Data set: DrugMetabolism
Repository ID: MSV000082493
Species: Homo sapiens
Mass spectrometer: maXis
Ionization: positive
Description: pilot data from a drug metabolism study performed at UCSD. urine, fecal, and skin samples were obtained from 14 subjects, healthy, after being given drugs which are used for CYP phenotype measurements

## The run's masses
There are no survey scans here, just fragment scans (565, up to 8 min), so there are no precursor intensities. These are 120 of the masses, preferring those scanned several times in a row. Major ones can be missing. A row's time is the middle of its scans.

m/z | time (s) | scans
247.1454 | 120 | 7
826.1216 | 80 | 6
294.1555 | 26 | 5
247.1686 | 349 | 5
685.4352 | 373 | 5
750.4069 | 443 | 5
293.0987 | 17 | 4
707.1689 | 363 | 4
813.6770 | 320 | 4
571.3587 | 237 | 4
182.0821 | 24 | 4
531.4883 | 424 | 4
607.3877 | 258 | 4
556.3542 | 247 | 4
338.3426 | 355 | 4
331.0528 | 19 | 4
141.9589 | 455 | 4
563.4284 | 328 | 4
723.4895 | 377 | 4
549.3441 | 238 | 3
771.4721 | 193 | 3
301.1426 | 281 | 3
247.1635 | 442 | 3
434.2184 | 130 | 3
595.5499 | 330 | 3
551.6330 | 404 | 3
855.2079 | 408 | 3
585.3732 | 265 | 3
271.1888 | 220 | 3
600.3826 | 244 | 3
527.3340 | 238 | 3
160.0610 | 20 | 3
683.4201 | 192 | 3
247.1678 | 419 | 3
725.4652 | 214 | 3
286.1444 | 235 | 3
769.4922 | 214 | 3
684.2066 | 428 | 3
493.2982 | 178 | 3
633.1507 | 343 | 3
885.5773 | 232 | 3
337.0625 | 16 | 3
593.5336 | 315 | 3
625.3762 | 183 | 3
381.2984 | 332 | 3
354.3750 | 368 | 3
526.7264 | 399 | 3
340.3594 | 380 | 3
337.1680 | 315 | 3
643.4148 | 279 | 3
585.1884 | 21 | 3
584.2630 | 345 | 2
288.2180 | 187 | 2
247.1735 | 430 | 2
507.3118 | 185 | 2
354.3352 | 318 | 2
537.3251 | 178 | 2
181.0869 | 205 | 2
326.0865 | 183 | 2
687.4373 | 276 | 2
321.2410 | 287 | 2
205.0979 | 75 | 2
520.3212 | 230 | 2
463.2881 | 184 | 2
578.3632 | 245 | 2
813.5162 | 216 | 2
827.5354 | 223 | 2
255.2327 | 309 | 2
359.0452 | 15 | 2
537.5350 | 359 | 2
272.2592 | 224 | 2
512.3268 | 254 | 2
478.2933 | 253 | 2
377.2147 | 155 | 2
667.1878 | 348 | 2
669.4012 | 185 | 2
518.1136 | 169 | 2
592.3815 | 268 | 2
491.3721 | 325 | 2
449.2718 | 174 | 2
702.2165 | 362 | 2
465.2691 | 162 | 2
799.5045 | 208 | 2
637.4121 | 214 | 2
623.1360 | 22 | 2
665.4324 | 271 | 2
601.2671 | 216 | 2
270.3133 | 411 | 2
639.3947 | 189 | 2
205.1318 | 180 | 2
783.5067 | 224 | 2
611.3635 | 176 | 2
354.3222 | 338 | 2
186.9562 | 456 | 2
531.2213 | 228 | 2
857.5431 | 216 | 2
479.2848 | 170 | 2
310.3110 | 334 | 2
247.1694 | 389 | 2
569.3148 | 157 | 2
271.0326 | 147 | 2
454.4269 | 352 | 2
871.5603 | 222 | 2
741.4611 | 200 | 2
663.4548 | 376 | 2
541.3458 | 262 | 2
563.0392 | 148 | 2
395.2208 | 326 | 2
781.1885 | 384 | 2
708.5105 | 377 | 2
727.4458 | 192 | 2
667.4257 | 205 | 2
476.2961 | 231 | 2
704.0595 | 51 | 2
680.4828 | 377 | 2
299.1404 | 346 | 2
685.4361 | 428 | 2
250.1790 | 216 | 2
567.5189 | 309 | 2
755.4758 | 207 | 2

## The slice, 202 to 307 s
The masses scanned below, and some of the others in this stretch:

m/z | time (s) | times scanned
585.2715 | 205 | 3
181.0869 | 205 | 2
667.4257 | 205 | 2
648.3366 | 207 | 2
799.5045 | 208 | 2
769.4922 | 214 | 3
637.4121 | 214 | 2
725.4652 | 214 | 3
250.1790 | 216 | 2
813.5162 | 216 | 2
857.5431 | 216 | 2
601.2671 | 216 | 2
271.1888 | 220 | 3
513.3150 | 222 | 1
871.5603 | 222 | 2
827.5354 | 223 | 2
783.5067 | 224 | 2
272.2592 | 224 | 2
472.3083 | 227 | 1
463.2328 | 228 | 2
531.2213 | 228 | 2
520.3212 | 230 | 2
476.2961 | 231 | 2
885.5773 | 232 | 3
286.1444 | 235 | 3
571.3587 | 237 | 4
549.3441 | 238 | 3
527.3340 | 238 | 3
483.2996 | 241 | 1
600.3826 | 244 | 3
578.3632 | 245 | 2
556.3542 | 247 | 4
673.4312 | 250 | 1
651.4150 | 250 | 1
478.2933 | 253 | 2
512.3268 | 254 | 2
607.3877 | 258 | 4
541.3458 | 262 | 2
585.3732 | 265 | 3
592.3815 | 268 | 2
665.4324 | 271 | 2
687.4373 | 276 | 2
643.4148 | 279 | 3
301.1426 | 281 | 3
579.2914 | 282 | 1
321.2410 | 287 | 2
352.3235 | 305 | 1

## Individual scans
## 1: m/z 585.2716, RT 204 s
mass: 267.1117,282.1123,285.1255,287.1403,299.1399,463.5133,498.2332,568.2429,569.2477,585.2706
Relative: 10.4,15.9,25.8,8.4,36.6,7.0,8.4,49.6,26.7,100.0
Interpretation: Tentative composition C33H37N4O6+. A better scan would help confirm this.
Possible structures for C33H36N4O6 [M+H]+ (probability): C=CC1=C(C)C(=O)NC1=Cc1[nH]c(Cc2[nH]c(C=C3NC(=O)C(C)=C3C=C)c(C)c2CCC(=O)O)c(CCC(=O)O)c1C, p=0.09 | C=Cc1c(Cc2[nH]c(C=C3NC(=O)C(C)=C3CCC(=O)O)c(C)c2C=C)[nH]c(C=C2NC(=O)C(C)=C2CCC(=O)O)c1C, p=0.03 | C=Cc1c(Cc2[nH]c(C=c3[nH]c(O)c(CCC(=O)O)c3=C)c(C)c2C=C)[nH]c(C=c2[nH]c(O)c(CCC(=O)O)c2=C)c1C, p=0.03 | other, p=0.85
Peaks: m/z 585.2706 precursor | m/z 568.2429 C33H34N3O6+ (NH3 lost) | m/z 498.2332 C30H32N3O4+ (C3H5NO2 lost) | m/z 285.1255 C21H17O+ | m/z 282.1123 C17H16NO3+ | m/z 267.1117 C16H15N2O2+

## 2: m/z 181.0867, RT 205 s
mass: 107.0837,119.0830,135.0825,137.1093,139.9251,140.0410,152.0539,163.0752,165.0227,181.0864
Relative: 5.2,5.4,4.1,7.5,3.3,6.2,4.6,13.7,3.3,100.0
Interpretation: C10H13O3+; most likely C10H12O3 as [M+H]+. No structure assigned.

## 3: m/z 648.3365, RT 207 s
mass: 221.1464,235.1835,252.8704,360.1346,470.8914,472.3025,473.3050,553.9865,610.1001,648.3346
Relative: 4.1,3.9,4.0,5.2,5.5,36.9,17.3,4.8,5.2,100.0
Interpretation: Tentative composition C32H51NNaO11+. A better scan would help confirm this.

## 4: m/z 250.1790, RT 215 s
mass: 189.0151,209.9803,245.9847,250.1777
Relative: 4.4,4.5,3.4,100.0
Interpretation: Tentative composition C15H24NO2+. A better scan would help confirm this.

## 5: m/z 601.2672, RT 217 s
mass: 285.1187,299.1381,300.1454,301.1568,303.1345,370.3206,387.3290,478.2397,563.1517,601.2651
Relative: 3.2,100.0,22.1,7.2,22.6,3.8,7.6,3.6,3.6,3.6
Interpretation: C33H37N4O7+; most likely C33H36N4O7 as [M+H]+. No structure assigned.
Peaks: m/z 601.2651 precursor | m/z 301.1568 C22H21O+ | m/z 299.1381 C17H19N2O3+

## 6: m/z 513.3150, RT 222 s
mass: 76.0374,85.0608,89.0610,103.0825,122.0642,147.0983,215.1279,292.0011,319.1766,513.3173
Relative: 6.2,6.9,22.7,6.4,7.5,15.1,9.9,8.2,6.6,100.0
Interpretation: Small ions: 89.0610 C4H9O2+, 76.0374 C2H6NO2+.

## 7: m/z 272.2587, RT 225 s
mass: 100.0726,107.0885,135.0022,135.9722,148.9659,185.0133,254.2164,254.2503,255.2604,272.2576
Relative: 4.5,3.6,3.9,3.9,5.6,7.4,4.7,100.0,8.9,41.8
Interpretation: Tentative composition C16H34NO2+.

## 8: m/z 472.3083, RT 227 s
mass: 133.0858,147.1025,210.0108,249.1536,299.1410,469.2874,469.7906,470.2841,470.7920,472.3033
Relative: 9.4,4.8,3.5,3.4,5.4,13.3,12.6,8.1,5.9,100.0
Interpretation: Tentative composition C26H43NNaO5+. Another ion of the same compound would help confirm this.

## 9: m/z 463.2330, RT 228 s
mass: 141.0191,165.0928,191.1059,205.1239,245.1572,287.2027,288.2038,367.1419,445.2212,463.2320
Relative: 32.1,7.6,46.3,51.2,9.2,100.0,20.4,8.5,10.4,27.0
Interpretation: Tentative composition C25H35O8+. A better scan would help confirm this.

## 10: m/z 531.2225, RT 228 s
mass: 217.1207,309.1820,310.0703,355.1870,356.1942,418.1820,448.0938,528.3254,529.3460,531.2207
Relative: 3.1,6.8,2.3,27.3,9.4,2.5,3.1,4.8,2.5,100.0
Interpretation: Tentative composition C26H36NaO10+. A better scan would help confirm this.
Peaks: m/z 531.2207 precursor | m/z 355.1870 C20H28NaO4+ (C6H8O6 lost)

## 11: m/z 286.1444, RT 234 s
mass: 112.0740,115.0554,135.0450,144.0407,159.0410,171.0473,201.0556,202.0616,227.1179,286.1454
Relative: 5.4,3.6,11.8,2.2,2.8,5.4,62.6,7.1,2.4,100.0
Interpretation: The ion is C17H20NO3+. A better scan would help confirm this.
Peaks: m/z 286.1454 precursor | m/z 201.0556 C12H9O3+ (C5H11N lost) | m/z 135.0450 C8H7O2+ (C9H13NO lost) | m/z 115.0554 C9H7+ (C8H13NO3 lost) | m/z 112.0740 C6H10NO+ (C11H10O2 lost)

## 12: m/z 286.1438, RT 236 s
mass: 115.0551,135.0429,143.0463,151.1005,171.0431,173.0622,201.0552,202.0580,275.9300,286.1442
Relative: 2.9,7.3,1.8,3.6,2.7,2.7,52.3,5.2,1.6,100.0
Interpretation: The ion is C17H20NO3+. A better scan would help confirm this.
Peaks: m/z 286.1442 precursor | m/z 201.0552 C12H9O3+ (C5H11N lost) | m/z 171.0431 C11H7O2+ (C6H13NO lost) | m/z 135.0429 C8H7O2+ (C9H13NO lost) | m/z 115.0551 C9H7+ (C8H13NO3 lost)

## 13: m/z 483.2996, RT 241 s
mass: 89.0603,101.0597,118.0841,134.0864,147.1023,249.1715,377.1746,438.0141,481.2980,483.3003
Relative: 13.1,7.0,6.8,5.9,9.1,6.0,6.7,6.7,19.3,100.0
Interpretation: Small ions: 118.0841 C5H12NO2+, 89.0603 C4H9O2+.

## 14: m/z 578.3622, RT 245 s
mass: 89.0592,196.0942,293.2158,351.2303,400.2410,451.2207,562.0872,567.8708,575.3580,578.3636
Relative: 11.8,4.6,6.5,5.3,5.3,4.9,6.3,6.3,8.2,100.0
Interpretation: Small ions: 89.0592 C4H9O2+.

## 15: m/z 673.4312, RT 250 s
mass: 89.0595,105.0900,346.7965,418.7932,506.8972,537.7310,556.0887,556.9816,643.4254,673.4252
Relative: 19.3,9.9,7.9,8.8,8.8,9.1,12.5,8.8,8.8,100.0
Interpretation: Small ions: 105.0900 C5H13O2+, 89.0595 C4H9O2+.

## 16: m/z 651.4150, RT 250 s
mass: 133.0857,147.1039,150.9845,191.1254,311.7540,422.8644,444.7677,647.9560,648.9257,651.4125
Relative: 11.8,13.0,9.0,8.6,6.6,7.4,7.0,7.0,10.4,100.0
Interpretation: No annotation.

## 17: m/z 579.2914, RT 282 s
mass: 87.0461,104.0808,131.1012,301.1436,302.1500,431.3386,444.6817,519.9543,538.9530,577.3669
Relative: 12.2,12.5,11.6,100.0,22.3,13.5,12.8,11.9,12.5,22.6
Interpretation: Tentative composition C32H44NaO8+. A better scan would help confirm this. Much of the strong signal is not assigned to this ion.

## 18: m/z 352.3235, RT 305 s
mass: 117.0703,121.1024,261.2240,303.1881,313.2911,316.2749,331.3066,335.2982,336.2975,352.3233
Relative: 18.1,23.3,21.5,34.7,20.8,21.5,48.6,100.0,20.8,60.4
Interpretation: The ion is C22H42NO2+. A better scan would help confirm this. Much of the strong signal is not assigned to this ion.

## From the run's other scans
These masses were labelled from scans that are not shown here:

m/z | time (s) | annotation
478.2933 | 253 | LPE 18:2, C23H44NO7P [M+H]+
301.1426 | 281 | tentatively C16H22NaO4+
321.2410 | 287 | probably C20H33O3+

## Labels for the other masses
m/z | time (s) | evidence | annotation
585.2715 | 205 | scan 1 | tentatively C33H37N4O6+
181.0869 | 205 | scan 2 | probably C10H12O3 [M+H]+
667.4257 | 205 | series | probably a PEG-type polymer or detergent, one of a series 44.026 Da apart in neutral mass
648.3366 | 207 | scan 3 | tentatively C32H51NNaO11+
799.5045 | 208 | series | probably a PEG-type polymer or detergent, one of a series 44.026 Da apart in neutral mass
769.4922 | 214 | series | probably a PEG-type polymer or detergent, one of a series 44.026 Da apart in neutral mass
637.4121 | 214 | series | probably a PEG-type polymer or detergent, one of a series 44.026 Da apart in neutral mass
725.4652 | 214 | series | probably a PEG-type polymer or detergent, one of a series 44.026 Da apart in neutral mass
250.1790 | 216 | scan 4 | tentatively C15H24NO2+
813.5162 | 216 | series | probably a PEG-type polymer or detergent, one of a series 44.026 Da apart in neutral mass
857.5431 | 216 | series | probably a PEG-type polymer or detergent, one of a series 44.026 Da apart in neutral mass
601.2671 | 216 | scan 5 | probably C33H36N4O7 [M+H]+
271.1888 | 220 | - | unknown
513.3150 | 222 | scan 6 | unknown
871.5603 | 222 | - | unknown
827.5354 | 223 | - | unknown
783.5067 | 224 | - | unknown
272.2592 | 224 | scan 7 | tentatively C16H34NO2+
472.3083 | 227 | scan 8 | tentatively C26H43NNaO5+
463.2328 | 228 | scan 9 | tentatively C25H35O8+
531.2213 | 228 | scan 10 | tentatively C26H36NaO10+
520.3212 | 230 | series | probably a PEG-type polymer or detergent, one of a series 44.026 Da apart in neutral mass
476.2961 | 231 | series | probably a PEG-type polymer or detergent, one of a series 44.026 Da apart in neutral mass
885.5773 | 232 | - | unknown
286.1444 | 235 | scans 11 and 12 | probably C17H20NO3+
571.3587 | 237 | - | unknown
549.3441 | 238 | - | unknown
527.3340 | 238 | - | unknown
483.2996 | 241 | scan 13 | unknown
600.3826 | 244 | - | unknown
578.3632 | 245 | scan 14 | unknown
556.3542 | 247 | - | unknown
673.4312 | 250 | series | probably a PEG-type polymer or detergent, one of a series 44.026 Da apart in neutral mass
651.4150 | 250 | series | probably a PEG-type polymer or detergent, one of a series 44.026 Da apart in neutral mass
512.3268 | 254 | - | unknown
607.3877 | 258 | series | probably a PEG-type polymer or detergent, one of a series 44.026 Da apart in neutral mass
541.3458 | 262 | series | probably a PEG-type polymer or detergent, one of a series 44.026 Da apart in neutral mass
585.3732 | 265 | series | probably a PEG-type polymer or detergent, one of a series 44.026 Da apart in neutral mass
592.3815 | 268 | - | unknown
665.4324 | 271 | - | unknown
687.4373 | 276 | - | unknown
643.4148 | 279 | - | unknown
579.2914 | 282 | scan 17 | tentatively C32H44NaO8+ (the spectrum may be mixed)
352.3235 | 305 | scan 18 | probably C22H42NO2+ (the spectrum may be mixed)